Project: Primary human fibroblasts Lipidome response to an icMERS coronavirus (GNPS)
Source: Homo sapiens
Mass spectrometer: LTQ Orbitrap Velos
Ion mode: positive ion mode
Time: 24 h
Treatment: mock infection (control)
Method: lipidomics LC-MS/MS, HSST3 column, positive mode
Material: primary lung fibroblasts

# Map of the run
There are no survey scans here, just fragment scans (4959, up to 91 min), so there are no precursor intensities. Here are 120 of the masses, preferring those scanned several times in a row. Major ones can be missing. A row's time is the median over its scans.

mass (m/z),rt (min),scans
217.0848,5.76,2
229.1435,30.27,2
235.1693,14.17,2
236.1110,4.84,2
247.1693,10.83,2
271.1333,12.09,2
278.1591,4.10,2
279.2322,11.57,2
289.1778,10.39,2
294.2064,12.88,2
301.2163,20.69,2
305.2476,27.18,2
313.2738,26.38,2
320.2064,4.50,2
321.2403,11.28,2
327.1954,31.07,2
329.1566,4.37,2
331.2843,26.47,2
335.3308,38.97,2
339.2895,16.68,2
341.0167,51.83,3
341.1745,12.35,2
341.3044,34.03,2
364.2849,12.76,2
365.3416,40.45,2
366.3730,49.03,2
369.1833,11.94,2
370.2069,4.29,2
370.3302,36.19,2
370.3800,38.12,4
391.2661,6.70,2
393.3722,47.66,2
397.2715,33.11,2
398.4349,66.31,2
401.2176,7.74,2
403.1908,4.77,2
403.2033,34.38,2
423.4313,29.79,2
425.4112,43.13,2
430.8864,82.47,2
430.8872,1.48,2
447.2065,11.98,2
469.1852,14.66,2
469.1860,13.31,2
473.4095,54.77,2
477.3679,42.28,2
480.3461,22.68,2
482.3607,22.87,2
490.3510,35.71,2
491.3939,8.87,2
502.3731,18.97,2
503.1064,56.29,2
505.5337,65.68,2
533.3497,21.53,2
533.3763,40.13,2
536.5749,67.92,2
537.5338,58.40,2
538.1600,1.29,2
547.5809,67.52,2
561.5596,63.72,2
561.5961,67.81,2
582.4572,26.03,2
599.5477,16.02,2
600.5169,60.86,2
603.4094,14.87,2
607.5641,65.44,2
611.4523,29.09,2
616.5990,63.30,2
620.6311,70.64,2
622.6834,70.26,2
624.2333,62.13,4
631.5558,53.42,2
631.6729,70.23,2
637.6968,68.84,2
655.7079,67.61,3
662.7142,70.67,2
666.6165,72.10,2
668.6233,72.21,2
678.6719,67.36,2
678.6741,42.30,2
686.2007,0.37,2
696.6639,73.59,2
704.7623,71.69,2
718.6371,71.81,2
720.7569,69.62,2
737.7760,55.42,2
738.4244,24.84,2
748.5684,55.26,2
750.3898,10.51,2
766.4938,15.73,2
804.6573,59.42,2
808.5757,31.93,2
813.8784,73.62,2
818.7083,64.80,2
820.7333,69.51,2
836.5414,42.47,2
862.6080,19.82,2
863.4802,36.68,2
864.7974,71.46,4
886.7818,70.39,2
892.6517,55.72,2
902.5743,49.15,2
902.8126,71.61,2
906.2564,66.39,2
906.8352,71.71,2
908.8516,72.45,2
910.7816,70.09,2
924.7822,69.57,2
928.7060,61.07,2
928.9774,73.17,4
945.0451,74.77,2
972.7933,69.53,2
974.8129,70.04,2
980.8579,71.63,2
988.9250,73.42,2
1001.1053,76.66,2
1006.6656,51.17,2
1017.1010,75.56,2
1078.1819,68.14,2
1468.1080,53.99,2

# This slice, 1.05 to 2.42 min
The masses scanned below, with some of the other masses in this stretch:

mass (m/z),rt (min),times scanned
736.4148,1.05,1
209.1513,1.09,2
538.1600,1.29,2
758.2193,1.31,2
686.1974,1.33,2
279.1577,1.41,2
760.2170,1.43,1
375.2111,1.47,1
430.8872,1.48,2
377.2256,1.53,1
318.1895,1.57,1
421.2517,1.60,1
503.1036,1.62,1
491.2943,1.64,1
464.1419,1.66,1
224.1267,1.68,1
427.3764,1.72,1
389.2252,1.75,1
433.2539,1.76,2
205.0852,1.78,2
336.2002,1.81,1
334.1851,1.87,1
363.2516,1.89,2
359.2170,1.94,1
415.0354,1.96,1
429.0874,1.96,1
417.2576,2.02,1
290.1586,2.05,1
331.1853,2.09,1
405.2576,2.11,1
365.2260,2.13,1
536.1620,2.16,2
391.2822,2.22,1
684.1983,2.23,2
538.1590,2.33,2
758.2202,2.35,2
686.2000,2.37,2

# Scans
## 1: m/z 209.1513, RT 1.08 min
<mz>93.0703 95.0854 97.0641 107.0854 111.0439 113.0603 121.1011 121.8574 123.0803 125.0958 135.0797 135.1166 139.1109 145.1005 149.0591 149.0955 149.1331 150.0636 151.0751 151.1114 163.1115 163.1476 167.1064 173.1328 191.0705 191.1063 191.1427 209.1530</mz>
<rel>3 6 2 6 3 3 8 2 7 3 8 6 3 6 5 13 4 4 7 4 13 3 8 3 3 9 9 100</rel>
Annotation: Ion formula probably C13H21O2+.
Assigned peaks:
- 209.1530: C13H21O2+ precursor
- 191.1427: C13H19O+ (H2O lost)
- 173.1328: C13H17+ (2 H2O lost)
- 167.1064: C10H15O2+ (C3H6 lost)
- 163.1476: C12H19+ (CH2O2 lost)
- 163.1115: C11H15O+ (C2H6O lost)
- 151.1114: C10H15O+ (C3H6O lost)
- 151.0751: C9H11O2+ (C4H10 lost)
- 149.1331: C11H17+ (C2H4O2 lost)
- 149.0955: C10H13O+ (C3H8O lost)
- 145.1005: C11H13+
- 139.1109: C9H15O+ (C4H6O lost)
- 135.1166: C10H15+ (C3H6O2 lost)
- 135.0797: C9H11O+ (C4H10O lost)
- 125.0958: C8H13O+ (C5H8O lost)
- 123.0803: C8H11O+ (C5H10O lost)
- 121.1011: C9H13+ (C4H8O2 lost)
- 113.0603: C6H9O2+ (C7H12 lost)
- 111.0439: C6H7O2+ (C7H14 lost)
- 107.0854: C8H11+
- 97.0641: C6H9O+
- 95.0854: C7H11+
- 93.0703: C7H9+

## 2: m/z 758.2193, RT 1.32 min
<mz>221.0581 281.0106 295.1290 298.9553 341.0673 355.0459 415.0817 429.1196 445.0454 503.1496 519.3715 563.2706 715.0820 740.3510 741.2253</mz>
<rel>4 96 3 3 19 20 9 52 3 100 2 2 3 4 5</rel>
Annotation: Likely siloxane background ion. A better scan would help confirm this.

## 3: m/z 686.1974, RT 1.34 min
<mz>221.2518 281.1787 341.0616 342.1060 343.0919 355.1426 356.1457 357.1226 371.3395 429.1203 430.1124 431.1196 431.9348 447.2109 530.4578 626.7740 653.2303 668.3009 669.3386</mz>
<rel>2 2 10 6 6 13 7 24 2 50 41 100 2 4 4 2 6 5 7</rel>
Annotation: Likely siloxane background ion. A better scan would help confirm this.

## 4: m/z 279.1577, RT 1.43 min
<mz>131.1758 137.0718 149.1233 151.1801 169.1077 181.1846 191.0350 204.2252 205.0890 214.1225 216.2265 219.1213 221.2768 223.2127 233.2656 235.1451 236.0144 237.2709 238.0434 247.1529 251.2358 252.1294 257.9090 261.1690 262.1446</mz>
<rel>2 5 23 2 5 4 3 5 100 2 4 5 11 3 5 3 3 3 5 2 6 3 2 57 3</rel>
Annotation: Ion formula C16H23O4+; adduct and structure open. A better scan would help confirm this. Some main peaks are unassigned, so the spectrum may be mixed.

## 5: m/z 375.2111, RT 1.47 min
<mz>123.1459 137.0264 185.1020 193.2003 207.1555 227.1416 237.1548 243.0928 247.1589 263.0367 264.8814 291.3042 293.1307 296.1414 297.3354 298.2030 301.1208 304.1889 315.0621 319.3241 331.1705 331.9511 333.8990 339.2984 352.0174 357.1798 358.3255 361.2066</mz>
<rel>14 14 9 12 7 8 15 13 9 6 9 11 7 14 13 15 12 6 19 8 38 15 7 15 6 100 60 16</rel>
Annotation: Ion formula probably C20H32NaO5+. A better scan would help confirm this. Some main peaks are unassigned, so the spectrum may be mixed.

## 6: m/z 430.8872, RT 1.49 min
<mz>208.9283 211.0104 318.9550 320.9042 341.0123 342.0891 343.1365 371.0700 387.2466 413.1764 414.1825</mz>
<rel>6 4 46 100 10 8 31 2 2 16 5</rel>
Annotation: Likely inorganic or metal-containing ion.

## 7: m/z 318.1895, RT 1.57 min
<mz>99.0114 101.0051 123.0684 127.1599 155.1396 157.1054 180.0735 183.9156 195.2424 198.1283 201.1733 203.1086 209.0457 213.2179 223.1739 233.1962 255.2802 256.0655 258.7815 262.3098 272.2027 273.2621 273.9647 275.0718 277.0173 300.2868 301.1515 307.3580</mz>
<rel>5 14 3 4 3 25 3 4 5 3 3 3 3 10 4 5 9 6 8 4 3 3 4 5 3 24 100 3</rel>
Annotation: Ion formula probably C15H28NO6+. A better scan would help confirm this.

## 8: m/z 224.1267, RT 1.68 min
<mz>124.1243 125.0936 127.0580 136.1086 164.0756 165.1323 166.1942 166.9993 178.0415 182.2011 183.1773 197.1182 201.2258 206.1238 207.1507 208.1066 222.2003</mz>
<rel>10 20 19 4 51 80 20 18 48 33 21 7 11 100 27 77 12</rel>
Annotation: Ion formula probably C12H18NO3+. A better scan would help confirm this. Some main peaks are unassigned, so the spectrum may be mixed.

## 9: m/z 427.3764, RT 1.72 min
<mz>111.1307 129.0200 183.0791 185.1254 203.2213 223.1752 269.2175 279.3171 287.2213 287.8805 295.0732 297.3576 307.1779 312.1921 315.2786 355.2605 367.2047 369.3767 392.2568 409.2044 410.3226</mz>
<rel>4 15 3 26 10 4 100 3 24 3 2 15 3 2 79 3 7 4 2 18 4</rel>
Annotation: Ion formula probably C26H51O4+. A better scan would help confirm this. Some main peaks are unassigned, so the spectrum may be mixed.

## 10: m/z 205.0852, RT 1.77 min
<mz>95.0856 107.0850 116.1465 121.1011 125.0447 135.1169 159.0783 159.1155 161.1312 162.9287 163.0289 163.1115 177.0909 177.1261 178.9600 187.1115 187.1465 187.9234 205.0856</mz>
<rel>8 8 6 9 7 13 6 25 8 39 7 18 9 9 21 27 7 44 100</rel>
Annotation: Ion formula probably C12H13O3+. This spectrum alone may not be enough to confirm it.

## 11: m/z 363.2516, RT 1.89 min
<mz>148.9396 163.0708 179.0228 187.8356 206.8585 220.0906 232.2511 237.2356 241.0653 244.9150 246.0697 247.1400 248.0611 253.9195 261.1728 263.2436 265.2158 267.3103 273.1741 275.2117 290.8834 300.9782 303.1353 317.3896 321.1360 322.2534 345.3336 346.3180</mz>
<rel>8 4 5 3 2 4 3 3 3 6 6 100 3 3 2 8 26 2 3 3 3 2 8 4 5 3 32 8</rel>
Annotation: Ion formula probably C22H35O4+. A better scan would help confirm this. Some main peaks are unassigned, so the spectrum may be mixed.

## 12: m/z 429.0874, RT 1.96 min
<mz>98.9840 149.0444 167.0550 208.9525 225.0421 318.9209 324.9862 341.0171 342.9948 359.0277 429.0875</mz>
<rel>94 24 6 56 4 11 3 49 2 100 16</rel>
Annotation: Probably not a sample metabolite as such: magnesium adduct ion, MgC18H19N3O6S+.

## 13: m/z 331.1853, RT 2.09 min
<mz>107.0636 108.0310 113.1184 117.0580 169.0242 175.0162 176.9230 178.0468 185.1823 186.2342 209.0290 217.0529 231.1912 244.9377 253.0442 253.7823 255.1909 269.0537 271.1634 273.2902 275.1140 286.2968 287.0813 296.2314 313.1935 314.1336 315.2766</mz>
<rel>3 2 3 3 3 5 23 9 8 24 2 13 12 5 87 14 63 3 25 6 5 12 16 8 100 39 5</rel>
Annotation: Ion formula C15H27N2O6+; adduct and structure open. This ion alone may not settle the call. Some main peaks are unassigned, so the spectrum may be mixed.

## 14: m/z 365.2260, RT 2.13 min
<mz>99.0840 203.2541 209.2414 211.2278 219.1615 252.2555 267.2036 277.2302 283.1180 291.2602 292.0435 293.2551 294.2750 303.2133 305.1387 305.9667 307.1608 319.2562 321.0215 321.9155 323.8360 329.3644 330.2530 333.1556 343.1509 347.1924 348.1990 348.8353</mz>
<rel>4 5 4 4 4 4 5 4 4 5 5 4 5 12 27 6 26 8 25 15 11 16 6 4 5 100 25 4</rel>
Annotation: Losses from the precursor: NH3 to 348.1990. Ranked ion formulas (unconfirmed): C16H33N2O7+, score 0.34; C20H33N2O2S+, score 0.12.

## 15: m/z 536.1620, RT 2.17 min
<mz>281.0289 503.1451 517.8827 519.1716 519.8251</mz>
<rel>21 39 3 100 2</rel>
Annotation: Likely siloxane background ion. A better scan would help confirm this.

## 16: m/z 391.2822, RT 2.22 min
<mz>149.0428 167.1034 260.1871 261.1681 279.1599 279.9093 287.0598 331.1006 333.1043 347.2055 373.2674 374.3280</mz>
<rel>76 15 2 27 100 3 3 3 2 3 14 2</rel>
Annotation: Ion formula probably C24H39O4+. Some main peaks are unassigned, so the spectrum may be mixed.

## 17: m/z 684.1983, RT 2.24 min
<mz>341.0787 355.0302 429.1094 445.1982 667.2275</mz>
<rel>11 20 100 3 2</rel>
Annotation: Likely siloxane background ion. A better scan would help confirm this.

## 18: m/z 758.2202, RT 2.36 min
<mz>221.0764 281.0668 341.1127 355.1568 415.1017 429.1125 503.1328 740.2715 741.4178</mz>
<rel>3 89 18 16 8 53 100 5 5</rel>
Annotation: Likely siloxane background ion. A better scan would help confirm this.

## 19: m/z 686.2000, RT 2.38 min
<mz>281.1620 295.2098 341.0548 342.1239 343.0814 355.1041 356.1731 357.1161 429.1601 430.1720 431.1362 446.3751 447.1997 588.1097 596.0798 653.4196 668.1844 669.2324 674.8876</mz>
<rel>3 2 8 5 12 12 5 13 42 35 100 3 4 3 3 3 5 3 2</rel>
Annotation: Likely siloxane background ion. A better scan would help confirm this.

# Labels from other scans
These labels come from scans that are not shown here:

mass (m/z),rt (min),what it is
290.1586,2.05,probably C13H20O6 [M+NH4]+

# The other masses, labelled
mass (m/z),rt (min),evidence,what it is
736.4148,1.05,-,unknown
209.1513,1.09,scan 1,tentatively C13H21O2+
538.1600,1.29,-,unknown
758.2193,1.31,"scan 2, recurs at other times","probably a siloxane background ion (perhaps background, or a peak's tail)"
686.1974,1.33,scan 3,probably a siloxane background ion
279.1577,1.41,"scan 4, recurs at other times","probably C16H23O4+ (the spectrum may be mixed) (perhaps background, or a peak's tail)"
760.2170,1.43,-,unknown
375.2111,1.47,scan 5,tentatively C20H32NaO5+ (the spectrum may be mixed)
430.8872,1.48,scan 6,probably an inorganic or metal-containing ion
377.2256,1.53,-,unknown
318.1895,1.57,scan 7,tentatively C15H28NO6+
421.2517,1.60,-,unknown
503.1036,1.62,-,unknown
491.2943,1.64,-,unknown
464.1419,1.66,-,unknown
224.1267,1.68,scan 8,tentatively C12H18NO3+ (the spectrum may be mixed)
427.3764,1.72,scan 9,tentatively C26H51O4+ (the spectrum may be mixed)
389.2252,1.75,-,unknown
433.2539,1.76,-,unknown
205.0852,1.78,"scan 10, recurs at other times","tentatively C12H13O3+ (perhaps background, or a peak's tail)"
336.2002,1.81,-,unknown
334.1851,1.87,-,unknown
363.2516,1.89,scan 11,tentatively C22H35O4+ (the spectrum may be mixed)
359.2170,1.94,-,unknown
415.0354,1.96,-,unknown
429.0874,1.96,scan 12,probably a magnesium adduct ion
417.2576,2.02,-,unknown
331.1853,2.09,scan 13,probably C15H27N2O6+ (the spectrum may be mixed)
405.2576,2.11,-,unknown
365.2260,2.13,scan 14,unknown
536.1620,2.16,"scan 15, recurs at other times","probably a siloxane background ion (perhaps background, or a peak's tail)"
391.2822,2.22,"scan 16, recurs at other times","tentatively C24H39O4+ (the spectrum may be mixed) (perhaps background, or a peak's tail)"
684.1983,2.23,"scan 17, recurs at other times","probably a siloxane background ion (perhaps background, or a peak's tail)"
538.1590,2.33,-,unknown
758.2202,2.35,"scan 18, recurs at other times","probably a siloxane background ion (perhaps background, or a peak's tail)"
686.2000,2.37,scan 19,probably a siloxane background ion